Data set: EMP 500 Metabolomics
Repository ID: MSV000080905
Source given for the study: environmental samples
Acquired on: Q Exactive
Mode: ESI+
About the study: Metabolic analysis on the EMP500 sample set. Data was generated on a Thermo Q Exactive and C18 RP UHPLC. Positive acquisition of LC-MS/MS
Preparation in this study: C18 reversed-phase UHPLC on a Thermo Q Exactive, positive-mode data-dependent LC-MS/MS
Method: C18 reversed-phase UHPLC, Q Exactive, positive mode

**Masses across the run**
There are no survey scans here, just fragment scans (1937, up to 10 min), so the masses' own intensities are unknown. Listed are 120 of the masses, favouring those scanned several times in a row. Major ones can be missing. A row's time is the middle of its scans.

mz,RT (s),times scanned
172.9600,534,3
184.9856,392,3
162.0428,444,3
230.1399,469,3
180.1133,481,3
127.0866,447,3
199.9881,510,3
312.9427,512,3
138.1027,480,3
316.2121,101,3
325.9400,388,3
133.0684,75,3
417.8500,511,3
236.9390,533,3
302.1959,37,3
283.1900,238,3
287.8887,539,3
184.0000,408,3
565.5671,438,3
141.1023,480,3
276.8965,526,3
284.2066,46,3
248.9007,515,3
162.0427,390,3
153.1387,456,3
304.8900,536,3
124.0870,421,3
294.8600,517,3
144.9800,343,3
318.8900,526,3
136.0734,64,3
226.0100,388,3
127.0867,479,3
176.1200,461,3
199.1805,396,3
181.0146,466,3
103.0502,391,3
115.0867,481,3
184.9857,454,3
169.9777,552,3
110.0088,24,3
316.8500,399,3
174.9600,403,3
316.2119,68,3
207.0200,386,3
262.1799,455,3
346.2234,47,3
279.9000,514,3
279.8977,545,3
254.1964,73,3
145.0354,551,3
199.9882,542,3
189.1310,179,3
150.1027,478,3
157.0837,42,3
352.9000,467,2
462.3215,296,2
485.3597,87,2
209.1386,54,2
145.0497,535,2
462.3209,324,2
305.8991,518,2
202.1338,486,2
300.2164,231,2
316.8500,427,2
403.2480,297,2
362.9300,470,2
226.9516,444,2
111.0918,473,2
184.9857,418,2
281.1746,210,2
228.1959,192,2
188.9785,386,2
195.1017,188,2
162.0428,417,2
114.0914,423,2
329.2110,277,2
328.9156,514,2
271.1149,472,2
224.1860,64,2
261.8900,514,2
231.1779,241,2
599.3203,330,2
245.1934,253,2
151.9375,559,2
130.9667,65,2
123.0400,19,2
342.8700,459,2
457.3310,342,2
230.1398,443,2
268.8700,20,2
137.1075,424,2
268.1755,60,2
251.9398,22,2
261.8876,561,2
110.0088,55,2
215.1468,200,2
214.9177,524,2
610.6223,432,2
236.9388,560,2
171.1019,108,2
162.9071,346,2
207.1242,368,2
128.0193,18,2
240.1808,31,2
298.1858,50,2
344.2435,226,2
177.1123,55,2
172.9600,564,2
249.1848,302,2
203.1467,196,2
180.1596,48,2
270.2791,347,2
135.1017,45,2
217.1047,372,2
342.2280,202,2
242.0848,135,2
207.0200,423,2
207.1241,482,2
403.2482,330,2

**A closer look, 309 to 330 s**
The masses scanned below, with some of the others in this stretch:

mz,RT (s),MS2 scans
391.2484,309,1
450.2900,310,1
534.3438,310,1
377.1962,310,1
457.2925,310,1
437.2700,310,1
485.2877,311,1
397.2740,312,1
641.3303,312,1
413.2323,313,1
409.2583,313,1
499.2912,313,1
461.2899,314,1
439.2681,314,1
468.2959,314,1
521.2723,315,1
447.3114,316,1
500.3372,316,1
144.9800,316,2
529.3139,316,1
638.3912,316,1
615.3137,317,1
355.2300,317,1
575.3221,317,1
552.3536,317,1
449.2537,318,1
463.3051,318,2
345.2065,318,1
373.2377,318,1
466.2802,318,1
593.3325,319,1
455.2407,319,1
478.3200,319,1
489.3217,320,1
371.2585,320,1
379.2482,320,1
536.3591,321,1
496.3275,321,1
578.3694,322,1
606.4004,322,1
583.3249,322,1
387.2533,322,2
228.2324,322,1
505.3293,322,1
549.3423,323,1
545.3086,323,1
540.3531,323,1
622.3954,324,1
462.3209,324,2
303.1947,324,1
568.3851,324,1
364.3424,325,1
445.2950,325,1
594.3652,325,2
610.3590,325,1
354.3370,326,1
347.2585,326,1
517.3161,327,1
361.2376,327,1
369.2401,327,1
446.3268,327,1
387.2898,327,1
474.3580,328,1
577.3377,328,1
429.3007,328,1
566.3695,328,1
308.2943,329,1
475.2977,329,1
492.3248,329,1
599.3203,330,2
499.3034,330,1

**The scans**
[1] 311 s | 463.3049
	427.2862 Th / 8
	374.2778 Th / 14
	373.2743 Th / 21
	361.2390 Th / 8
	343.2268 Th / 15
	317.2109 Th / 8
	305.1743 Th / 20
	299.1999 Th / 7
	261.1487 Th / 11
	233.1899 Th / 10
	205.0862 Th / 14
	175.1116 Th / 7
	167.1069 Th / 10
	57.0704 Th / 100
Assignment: Ion formula probably C27H43O6+.
Assigned peaks:
427.2862 C27H39O4+
373.2743 C24H37O3+
361.2390 C22H33O4+
343.2268 C22H31O3+
317.2109 C20H29O3+
305.1743 C18H25O4+
299.1999 C20H27O2+
261.1487 C16H21O3+
233.1899 C16H25O+
205.0862 C12H13O3+
175.1116 C12H15O+
167.1069 C10H15O2+
57.0704 C4H9+

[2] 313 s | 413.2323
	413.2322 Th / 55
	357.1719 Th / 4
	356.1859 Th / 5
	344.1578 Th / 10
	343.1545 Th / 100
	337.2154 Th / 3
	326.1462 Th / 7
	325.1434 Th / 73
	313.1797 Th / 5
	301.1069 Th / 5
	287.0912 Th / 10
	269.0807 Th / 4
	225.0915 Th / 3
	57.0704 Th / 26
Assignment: C25H33O5+; most likely C25H32O5 as [M+H]+. No structure assigned.
Assigned peaks:
413.2322 precursor
343.1545 C20H23O5+
325.1434 C20H21O4+
313.1797 C20H25O3+
301.1069 C17H17O5+
287.0912 C16H15O5+
269.0807 C16H13O4+
57.0704 C4H9+

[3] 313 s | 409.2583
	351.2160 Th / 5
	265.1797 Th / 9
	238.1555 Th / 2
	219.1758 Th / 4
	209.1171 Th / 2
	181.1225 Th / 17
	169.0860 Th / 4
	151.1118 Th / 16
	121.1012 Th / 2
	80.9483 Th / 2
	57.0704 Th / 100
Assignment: Ion formula probably C23H37O6+.
Assigned peaks:
351.2160 C20H31O5+
265.1797 C16H25O3+
219.1758 C15H23O+
181.1225 C11H17O2+
169.0860 C9H13O3+
151.1118 C10H15O+
57.0704 C4H9+

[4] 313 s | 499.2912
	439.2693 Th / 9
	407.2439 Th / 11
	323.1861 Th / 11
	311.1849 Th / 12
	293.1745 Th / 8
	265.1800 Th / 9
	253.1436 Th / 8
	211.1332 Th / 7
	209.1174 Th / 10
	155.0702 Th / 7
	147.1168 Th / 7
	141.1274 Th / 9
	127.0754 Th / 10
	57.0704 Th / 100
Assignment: Ion formula probably C26H43O9+.
Assigned peaks:
439.2693 C24H39O7+
407.2439 C23H35O6+
323.1861 C18H27O5+
311.1849 C17H27O5+
293.1745 C17H25O4+
265.1800 C16H25O3+
253.1436 C14H21O4+
211.1332 C12H19O3+
209.1174 C12H17O3+
155.0702 C8H11O3+
147.1168 C11H15+
141.1274 C9H17O+
127.0754 C7H11O2+
57.0704 C4H9+

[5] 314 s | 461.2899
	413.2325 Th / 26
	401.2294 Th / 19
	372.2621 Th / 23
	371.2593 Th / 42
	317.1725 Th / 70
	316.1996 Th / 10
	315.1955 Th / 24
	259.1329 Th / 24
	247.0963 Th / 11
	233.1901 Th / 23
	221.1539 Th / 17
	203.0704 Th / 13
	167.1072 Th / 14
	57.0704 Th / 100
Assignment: Ion formula probably C27H41O6+.
Assigned peaks:
413.2325 C25H33O5+
371.2593 C24H35O3+
315.1955 C20H27O3+
259.1329 C16H19O3+
247.0963 C14H15O4+
233.1901 C16H25O+
221.1539 C14H21O2+
203.0704 C12H11O3+
167.1072 C10H15O2+
57.0704 C4H9+

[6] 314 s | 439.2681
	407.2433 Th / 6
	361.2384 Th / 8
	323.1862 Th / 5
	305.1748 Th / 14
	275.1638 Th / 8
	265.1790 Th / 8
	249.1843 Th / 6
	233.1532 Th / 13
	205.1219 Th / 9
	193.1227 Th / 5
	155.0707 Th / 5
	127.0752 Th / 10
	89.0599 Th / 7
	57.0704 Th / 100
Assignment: Ion formula probably C24H39O7+.
Assigned peaks:
407.2433 C23H35O6+
361.2384 C22H33O4+
323.1862 C18H27O5+
305.1748 C18H25O4+
275.1638 C17H23O3+
265.1790 C16H25O3+
249.1843 C16H25O2+
233.1532 C15H21O2+
205.1219 C13H17O2+
193.1227 C12H17O2+
155.0707 C8H11O3+
127.0752 C7H11O2+
57.0704 C4H9+

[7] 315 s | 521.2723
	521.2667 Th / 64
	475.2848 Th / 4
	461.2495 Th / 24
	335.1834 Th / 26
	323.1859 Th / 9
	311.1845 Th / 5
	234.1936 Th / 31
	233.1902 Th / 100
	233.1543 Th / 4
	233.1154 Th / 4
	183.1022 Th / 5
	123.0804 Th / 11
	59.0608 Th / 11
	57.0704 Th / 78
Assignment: Losses from the precursor: C2H4O2 to 461.2495. By mass alone: 59.0608 C2H7N2+, 57.0704 C4H9+. Ranked ion formulas (unconfirmed): C24H37N6O7+, score 0.08. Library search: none.

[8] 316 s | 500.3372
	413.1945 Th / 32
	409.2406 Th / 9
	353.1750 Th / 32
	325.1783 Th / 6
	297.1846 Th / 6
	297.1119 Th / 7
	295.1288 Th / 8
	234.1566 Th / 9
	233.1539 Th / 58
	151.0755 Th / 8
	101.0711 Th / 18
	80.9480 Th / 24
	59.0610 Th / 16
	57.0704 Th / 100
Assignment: By mass alone: 101.0711 C4H9N2O+, 59.0610 C2H7N2+, 57.0704 C4H9+. No confident formula. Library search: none.

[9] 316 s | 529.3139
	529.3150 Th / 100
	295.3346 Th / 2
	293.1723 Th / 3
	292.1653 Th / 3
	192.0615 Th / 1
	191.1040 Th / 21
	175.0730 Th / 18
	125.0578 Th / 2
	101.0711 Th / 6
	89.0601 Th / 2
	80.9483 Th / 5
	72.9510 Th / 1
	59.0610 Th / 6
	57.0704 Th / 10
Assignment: By mass alone: 101.0711 C4H9N2O+, 89.0601 C4H9O2+, 59.0610 C2H7N2+, 57.0704 C4H9+. No confident formula. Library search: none.

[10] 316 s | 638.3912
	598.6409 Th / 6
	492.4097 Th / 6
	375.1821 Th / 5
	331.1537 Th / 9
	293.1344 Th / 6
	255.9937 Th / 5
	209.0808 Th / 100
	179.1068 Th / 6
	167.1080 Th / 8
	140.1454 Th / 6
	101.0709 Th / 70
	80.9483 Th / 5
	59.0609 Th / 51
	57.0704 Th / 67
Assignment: By mass alone: 101.0709 C4H9N2O+, 59.0609 C2H7N2+, 57.0704 C4H9+. No confident formula. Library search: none.

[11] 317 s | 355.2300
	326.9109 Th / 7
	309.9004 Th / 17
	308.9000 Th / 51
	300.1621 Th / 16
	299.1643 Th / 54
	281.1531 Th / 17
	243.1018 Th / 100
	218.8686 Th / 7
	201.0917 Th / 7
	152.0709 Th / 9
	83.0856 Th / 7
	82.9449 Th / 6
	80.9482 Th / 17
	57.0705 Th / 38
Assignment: By mass alone: 152.0709 C8H10NO2+, 83.0856 C6H11+, 57.0705 C4H9+. No confident formula. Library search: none.

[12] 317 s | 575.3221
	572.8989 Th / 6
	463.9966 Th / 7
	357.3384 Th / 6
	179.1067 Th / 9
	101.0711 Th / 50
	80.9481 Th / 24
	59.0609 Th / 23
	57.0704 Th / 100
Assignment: Ion formula C32H47O9+; adduct and structure open. This scan alone may not settle the call.
Assigned peaks:
179.1067 C11H15O2+
57.0704 C4H9+

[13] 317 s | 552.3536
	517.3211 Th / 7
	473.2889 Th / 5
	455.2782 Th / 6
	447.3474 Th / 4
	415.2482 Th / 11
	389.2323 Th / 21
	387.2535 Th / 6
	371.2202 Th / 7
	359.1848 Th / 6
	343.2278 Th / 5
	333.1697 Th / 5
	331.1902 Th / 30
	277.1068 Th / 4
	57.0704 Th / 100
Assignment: Ion formula probably C30H50NO8+. This ion alone may not settle the call.
Assigned peaks:
473.2889 C28H41O6+
455.2782 C28H39O5+
447.3474 C28H47O4+
389.2323 C23H33O5+
387.2535 C24H35O4+
343.2278 C22H31O3+
333.1697 C19H25O5+
331.1902 C20H27O4+
57.0704 C4H9+

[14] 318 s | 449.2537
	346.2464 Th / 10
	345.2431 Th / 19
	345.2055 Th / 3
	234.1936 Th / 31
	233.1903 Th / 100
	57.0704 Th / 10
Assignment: [M+Na]+ of C20H42O7S; a weak lead is 2-[2-(2-tetradecoxyethoxy)ethoxy]ethyl hydrogen sulfate, CCCCCCCCCCCCCCOCCOCCOCCOS(=O)(=O)O or something close to it. This scan alone may not settle the call.
Assigned peaks:
233.1903 C16H25O+
57.0704 C4H9+

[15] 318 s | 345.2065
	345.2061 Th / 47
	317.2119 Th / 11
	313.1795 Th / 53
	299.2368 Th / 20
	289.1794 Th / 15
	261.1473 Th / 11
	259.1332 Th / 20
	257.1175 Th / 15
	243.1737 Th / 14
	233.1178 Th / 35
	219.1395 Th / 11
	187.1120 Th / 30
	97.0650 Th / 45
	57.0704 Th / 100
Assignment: C21H29O4+; most likely C21H28O4 as [M+H]+. No structure assigned.
Assigned peaks:
345.2061 precursor
317.2119 C20H29O3+
313.1795 C20H25O3+
289.1794 C18H25O3+
259.1332 C16H19O3+
257.1175 C16H17O3+
243.1737 C17H23O+
233.1178 C14H17O3+
187.1120 C13H15O+
97.0650 C6H9O+
57.0704 C4H9+

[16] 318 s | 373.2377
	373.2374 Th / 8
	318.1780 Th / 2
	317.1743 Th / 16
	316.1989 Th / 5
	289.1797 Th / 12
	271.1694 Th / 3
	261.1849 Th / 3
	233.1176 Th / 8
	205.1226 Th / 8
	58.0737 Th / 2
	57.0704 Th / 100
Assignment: Ion formula C23H33O4+; adduct and structure open.
Assigned peaks:
373.2374 precursor
317.1743 C19H25O4+
289.1797 C18H25O3+
233.1176 C14H17O3+
205.1226 C13H17O2+
57.0704 C4H9+

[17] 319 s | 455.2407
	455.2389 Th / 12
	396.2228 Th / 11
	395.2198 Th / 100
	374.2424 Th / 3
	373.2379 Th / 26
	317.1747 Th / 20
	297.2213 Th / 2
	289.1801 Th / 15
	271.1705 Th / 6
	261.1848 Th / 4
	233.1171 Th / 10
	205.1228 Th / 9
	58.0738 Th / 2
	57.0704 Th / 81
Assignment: Ion formula probably C25H36NaO6+. This ion alone may not settle the call.
Assigned peaks:
455.2389 precursor
395.2198 C23H32NaO4+
373.2379 C23H33O4+
317.1747 C19H25O4+
289.1801 C18H25O3+
271.1705 C18H23O2+
233.1171 C14H17O3+
205.1228 C13H17O2+
57.0704 C4H9+

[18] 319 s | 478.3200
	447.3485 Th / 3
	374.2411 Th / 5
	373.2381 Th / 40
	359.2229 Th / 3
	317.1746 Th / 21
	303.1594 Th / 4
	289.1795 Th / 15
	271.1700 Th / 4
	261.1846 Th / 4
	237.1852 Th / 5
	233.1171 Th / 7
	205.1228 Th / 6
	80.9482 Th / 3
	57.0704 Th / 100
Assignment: C27H44NO6+; most likely C27H40O6 as [M+NH4]+. No structure assigned.
Assigned peaks:
373.2381 C23H33O4+
317.1746 C19H25O4+
303.1594 C18H23O4+
289.1795 C18H25O3+
271.1700 C18H23O2+
261.1846 C17H25O2+
237.1852 C15H25O2+
233.1171 C14H17O3+
205.1228 C13H17O2+
57.0704 C4H9+

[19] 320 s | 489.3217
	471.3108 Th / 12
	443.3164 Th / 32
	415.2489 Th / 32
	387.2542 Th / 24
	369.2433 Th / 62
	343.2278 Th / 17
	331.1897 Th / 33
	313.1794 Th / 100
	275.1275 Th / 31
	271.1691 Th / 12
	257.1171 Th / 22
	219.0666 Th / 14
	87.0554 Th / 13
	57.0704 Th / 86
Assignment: Ion formula probably C29H45O6+.
Assigned peaks:
471.3108 C29H43O5+
443.3164 C28H43O4+
415.2489 C25H35O5+
387.2542 C24H35O4+
369.2433 C24H33O3+
343.2278 C22H31O3+
331.1897 C20H27O4+
313.1794 C20H25O3+
275.1275 C16H19O4+
271.1691 C18H23O2+
257.1171 C16H17O3+
219.0666 C12H11O4+
57.0704 C4H9+

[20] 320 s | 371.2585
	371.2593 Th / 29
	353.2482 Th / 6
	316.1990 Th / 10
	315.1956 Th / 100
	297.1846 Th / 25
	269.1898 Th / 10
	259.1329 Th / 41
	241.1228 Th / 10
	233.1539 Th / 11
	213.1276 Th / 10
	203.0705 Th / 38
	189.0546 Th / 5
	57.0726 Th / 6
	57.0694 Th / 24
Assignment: Ion formula C24H35O3+; adduct and structure open.
Assigned peaks:
371.2593 precursor
353.2482 C24H33O2+
315.1956 C20H27O3+
297.1846 C20H25O2+
269.1898 C19H25O+
259.1329 C16H19O3+
241.1228 C16H17O2+
233.1539 C15H21O2+
213.1276 C15H17O+
203.0705 C12H11O3+
189.0546 C11H9O3+
57.0694 C4H9+

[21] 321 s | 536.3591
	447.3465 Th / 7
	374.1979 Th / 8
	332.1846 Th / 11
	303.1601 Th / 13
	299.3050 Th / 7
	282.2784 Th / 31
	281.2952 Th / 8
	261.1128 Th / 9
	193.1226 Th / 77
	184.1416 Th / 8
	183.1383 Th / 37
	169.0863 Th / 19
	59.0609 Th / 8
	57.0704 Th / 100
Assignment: Ion formula probably C30H50NO7+. This scan alone may not settle the call.
Assigned peaks:
447.3465 C28H47O4+
332.1846 C19H26NO4+
303.1601 C18H23O4+
282.2784 C18H36NO+
261.1128 C15H17O4+
193.1226 C12H17O2+
183.1383 C11H19O2+
169.0863 C9H13O3+
57.0704 C4H9+

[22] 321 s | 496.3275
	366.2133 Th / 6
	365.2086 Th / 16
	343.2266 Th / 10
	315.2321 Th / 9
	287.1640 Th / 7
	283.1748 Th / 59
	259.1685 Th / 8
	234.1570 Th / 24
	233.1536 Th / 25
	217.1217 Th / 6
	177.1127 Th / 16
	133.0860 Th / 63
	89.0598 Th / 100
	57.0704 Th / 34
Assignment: By mass alone: 89.0598 C4H9O2+, 57.0704 C4H9+. No confident formula. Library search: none. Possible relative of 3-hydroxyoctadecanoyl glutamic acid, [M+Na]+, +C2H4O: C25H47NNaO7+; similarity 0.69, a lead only.

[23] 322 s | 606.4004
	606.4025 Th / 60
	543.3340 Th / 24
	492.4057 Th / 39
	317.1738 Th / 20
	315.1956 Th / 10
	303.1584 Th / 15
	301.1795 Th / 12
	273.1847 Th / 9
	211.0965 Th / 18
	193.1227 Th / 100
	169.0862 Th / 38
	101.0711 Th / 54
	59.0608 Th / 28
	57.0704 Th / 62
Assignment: Ion formula probably C34H56NO8+.
Assigned peaks:
606.4025 precursor
543.3340 C32H47O7+
492.4057 C30H54NO4+
317.1738 C19H25O4+
315.1956 C20H27O3+
303.1584 C18H23O4+
301.1795 C19H25O3+
273.1847 C18H25O2+
211.0965 C11H15O4+
193.1227 C12H17O2+
169.0862 C9H13O3+
57.0704 C4H9+

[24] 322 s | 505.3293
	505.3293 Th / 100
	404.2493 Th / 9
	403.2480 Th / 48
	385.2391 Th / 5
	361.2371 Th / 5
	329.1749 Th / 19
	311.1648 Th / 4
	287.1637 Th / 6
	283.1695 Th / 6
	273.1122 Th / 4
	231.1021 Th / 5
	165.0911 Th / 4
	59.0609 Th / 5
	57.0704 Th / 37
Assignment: By mass alone: 59.0609 C2H7N2+, 57.0704 C4H9+. Ranked ion formulas (unconfirmed): C28H45N2O6+, score 0.15. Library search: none.

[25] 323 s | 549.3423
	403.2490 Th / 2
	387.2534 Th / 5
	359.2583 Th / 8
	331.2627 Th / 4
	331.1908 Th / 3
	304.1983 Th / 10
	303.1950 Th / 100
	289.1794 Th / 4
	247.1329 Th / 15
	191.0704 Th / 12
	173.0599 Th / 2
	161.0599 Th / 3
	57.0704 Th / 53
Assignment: Ion formula probably C31H49O8+. This ion alone may not settle the call.
Assigned peaks:
387.2534 C24H35O4+
359.2583 C23H35O3+
331.2627 C22H35O2+
303.1950 C19H27O3+
247.1329 C15H19O3+
191.0704 C11H11O3+
57.0704 C4H9+

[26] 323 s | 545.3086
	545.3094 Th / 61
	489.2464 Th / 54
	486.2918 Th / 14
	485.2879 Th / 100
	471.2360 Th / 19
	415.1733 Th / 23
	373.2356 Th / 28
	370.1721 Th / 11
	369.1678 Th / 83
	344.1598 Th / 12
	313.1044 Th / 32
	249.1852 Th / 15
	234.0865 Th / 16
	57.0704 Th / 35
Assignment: C29H46NaO8+; most likely C29H46O8 as [M+Na]+. No structure assigned.
Assigned peaks:
545.3094 precursor
489.2464 C25H38NaO8+
485.2879 C27H42NaO6+
471.2360 C25H36NaO7+
415.1733 C21H28NaO7+
373.2356 C21H34NaO4+
369.1678 C20H26NaO5+
344.1598 C18H25NaO5+•
313.1044 C16H18NaO5+
249.1852 C16H25O2+
234.0865 C11H15NaO4+•
57.0704 C4H9+

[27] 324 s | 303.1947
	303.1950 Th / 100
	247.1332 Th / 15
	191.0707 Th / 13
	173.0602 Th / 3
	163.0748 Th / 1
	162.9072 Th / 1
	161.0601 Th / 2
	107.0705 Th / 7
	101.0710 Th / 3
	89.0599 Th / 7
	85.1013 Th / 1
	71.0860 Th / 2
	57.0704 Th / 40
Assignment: C19H27O3+; most likely C19H26O3 as [M+H]+. No structure assigned.
Assigned peaks:
303.1950 precursor
247.1332 C15H19O3+
191.0707 C11H11O3+
173.0602 C11H9O2+
161.0601 C10H9O2+
107.0705 C4H11O3+
71.0860 C5H11+
57.0704 C4H9+

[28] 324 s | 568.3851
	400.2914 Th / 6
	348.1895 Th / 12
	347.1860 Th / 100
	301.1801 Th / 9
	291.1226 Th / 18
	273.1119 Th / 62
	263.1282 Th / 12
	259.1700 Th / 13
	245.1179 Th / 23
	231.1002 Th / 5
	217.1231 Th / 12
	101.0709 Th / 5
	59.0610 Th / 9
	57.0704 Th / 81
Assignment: By mass alone: 101.0709 C4H9N2O+, 59.0610 C2H7N2+, 57.0704 C4H9+. No confident formula. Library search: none.

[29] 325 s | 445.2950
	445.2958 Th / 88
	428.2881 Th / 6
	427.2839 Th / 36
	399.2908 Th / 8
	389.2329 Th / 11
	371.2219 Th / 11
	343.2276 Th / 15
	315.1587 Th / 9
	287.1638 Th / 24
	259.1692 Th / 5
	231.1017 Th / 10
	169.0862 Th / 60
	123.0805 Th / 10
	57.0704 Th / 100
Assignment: Ion formula C27H41O5+; adduct and structure open.
Assigned peaks:
445.2958 precursor
427.2839 C27H39O4+
399.2908 C26H39O3+
389.2329 C23H33O5+
371.2219 C23H31O4+
343.2276 C22H31O3+
315.1587 C19H23O4+
287.1638 C18H23O3+
259.1692 C17H23O2+
231.1017 C14H15O3+
169.0862 C9H13O3+
123.0805 C8H11O+
57.0704 C4H9+

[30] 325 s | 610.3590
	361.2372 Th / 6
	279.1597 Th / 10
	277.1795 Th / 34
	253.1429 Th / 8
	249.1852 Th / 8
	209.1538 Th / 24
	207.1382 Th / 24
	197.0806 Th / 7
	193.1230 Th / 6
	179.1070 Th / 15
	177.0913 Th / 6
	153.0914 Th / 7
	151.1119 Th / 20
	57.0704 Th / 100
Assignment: C32H52NO10+; most likely C32H48O10 as [M+NH4]+. No structure assigned.
Assigned peaks:
361.2372 C22H33O4+
279.1597 C16H23O4+
277.1795 C17H25O3+
253.1429 C14H21O4+
249.1852 C16H25O2+
209.1538 C13H21O2+
207.1382 C13H19O2+
197.0806 C10H13O4+
193.1230 C12H17O2+
179.1070 C11H15O2+
177.0913 C11H13O2+
153.0914 C9H13O2+
151.1119 C10H15O+
57.0704 C4H9+

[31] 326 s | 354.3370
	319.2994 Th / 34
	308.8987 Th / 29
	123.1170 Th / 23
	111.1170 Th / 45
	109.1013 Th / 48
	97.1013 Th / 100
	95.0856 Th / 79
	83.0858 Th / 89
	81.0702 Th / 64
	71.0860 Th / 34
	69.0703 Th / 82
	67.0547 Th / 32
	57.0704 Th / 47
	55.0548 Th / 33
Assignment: Ion formula C22H44NO2+; adduct and structure open.
Assigned peaks:
319.2994 C22H39O+
123.1170 C9H15+
111.1170 C8H15+
109.1013 C8H13+
97.1013 C7H13+
95.0856 C7H11+
83.0858 C6H11+
81.0702 C6H9+
71.0860 C5H11+
69.0703 C5H9+
67.0547 C5H7+
57.0704 C4H9+
55.0548 C4H7+

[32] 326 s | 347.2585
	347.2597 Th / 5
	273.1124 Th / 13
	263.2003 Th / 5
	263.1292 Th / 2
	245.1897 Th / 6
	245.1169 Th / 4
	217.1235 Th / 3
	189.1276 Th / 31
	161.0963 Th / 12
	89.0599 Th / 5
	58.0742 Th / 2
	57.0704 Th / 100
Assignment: Ion formula C22H35O3+; adduct and structure open.
Assigned peaks:
347.2597 precursor
263.2003 C17H27O2+
245.1897 C17H25O+
189.1276 C13H17O+
161.0963 C11H13O+
57.0704 C4H9+

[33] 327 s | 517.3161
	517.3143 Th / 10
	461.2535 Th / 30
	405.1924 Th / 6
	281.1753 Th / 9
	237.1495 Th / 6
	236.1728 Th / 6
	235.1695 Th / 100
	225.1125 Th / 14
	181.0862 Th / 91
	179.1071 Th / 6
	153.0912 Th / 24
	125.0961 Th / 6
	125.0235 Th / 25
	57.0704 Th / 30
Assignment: Ion formula probably C30H45O7+.
Assigned peaks:
517.3143 precursor
461.2535 C26H37O7+
405.1924 C22H29O7+
281.1753 C16H25O4+
237.1495 C14H21O3+
235.1695 C15H23O2+
225.1125 C12H17O4+
181.0862 C10H13O3+
179.1071 C11H15O2+
153.0912 C9H13O2+
125.0961 C8H13O+
125.0235 C6H5O3+
57.0704 C4H9+

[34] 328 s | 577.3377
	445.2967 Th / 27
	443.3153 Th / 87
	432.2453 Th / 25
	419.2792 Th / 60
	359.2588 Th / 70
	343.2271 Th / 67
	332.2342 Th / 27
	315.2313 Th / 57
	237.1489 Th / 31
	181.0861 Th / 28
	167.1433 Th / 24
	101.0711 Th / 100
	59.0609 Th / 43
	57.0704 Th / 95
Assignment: Losses from the precursor: C5H8O4 to 445.2967. By mass alone: 101.0711 C4H9N2O+, 59.0609 C2H7N2+, 57.0704 C4H9+. No confident formula. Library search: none.

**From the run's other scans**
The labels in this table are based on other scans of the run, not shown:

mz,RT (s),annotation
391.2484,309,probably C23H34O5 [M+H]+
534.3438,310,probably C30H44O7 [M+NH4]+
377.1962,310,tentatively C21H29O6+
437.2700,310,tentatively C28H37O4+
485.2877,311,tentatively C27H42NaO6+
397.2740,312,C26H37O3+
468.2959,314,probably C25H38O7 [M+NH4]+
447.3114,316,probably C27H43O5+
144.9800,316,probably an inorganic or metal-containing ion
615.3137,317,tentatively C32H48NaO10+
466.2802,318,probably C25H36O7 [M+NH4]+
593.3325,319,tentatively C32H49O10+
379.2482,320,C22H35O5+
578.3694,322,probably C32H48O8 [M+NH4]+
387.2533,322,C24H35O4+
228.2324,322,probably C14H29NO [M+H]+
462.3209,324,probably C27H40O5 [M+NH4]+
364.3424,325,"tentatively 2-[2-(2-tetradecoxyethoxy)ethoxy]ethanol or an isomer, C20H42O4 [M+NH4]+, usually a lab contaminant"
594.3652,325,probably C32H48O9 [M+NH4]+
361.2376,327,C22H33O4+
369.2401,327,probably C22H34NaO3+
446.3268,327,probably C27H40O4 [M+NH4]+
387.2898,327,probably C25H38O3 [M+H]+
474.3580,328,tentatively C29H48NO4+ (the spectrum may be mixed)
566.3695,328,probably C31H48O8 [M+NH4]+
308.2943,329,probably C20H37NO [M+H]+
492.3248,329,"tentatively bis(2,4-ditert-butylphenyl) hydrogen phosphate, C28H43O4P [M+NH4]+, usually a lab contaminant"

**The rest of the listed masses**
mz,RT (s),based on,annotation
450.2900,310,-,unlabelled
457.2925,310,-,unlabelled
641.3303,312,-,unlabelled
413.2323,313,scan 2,probably C25H32O5 [M+H]+
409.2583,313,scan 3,tentatively C23H37O6+
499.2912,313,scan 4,tentatively C26H43O9+
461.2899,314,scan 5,tentatively C27H41O6+
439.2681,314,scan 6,tentatively C24H39O7+
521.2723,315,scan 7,unlabelled
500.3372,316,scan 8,unlabelled
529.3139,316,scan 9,unlabelled
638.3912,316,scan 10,unlabelled
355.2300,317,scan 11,unlabelled
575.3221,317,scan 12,probably C32H47O9+
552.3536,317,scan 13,tentatively C30H50NO8+
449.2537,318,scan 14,"tentatively 2-[2-(2-tetradecoxyethoxy)ethoxy]ethyl hydrogen sulfate or an isomer, C20H42O7S [M+Na]+, usually a lab contaminant"
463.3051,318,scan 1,tentatively C27H43O6+
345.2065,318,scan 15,probably C21H28O4 [M+H]+
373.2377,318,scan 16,C23H33O4+
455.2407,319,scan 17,tentatively C25H36NaO6+
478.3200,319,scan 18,probably C27H40O6 [M+NH4]+
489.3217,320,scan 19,tentatively C29H45O6+
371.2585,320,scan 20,C24H35O3+
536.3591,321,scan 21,tentatively C30H50NO7+
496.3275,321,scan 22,unlabelled
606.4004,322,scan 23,tentatively C34H56NO8+
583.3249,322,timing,probably [M+Na]+ of the molecule that gives 578.3694 (C32H48O8)
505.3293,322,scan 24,unlabelled
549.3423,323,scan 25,tentatively C31H49O8+
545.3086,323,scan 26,probably C29H46O8 [M+Na]+
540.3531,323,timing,probably [M+NH4]+ of the molecule that gives 545.3086 (C29H46O8)
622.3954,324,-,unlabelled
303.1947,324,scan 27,probably C19H26O3 [M+H]+
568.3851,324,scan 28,unlabelled
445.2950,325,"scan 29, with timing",probably [M+H]+ of the molecule that gives 462.3209 (C27H40O5)
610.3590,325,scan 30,probably C32H48O10 [M+NH4]+
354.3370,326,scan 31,C22H44NO2+
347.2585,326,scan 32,C22H35O3+
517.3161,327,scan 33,tentatively C30H45O7+
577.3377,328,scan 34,unlabelled
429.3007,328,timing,probably [M+H]+ of the molecule that gives 446.3268 (C27H40O4)
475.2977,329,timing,"probably [M+H]+ of the molecule that gives 492.3248 (C28H43O4P), usually a lab contaminant"
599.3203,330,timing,probably [M+Na]+ of the molecule that gives 594.3652 (C32H48O9)
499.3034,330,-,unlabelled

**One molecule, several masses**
- At 322 s, 2 masses probably come from one molecule, C32H48O8: 578.3694 [M+NH4]+ and 583.3249 [M+Na]+.
- At 323 s, 2 masses probably come from one molecule, C29H46O8: 545.3086 [M+Na]+ and 540.3531 [M+NH4]+.
- At 324 s, 2 masses probably come from one molecule, C27H40O5: 462.3209 [M+NH4]+ and 445.2950 [M+H]+.
- At 325 s, 2 masses probably come from one molecule, C32H48O9: 594.3652 [M+NH4]+ and 599.3203 [M+Na]+.
- At 327 s, 2 masses probably come from one molecule, C27H40O4: 446.3268 [M+NH4]+ and 429.3007 [M+H]+.
- At 329 s, 2 masses probably come from one molecule, tentatively bis(2,4-ditert-butylphenyl) hydrogen phosphate (C28H43O4P), usually a lab contaminant: 492.3248 [M+NH4]+ and 475.2977 [M+H]+.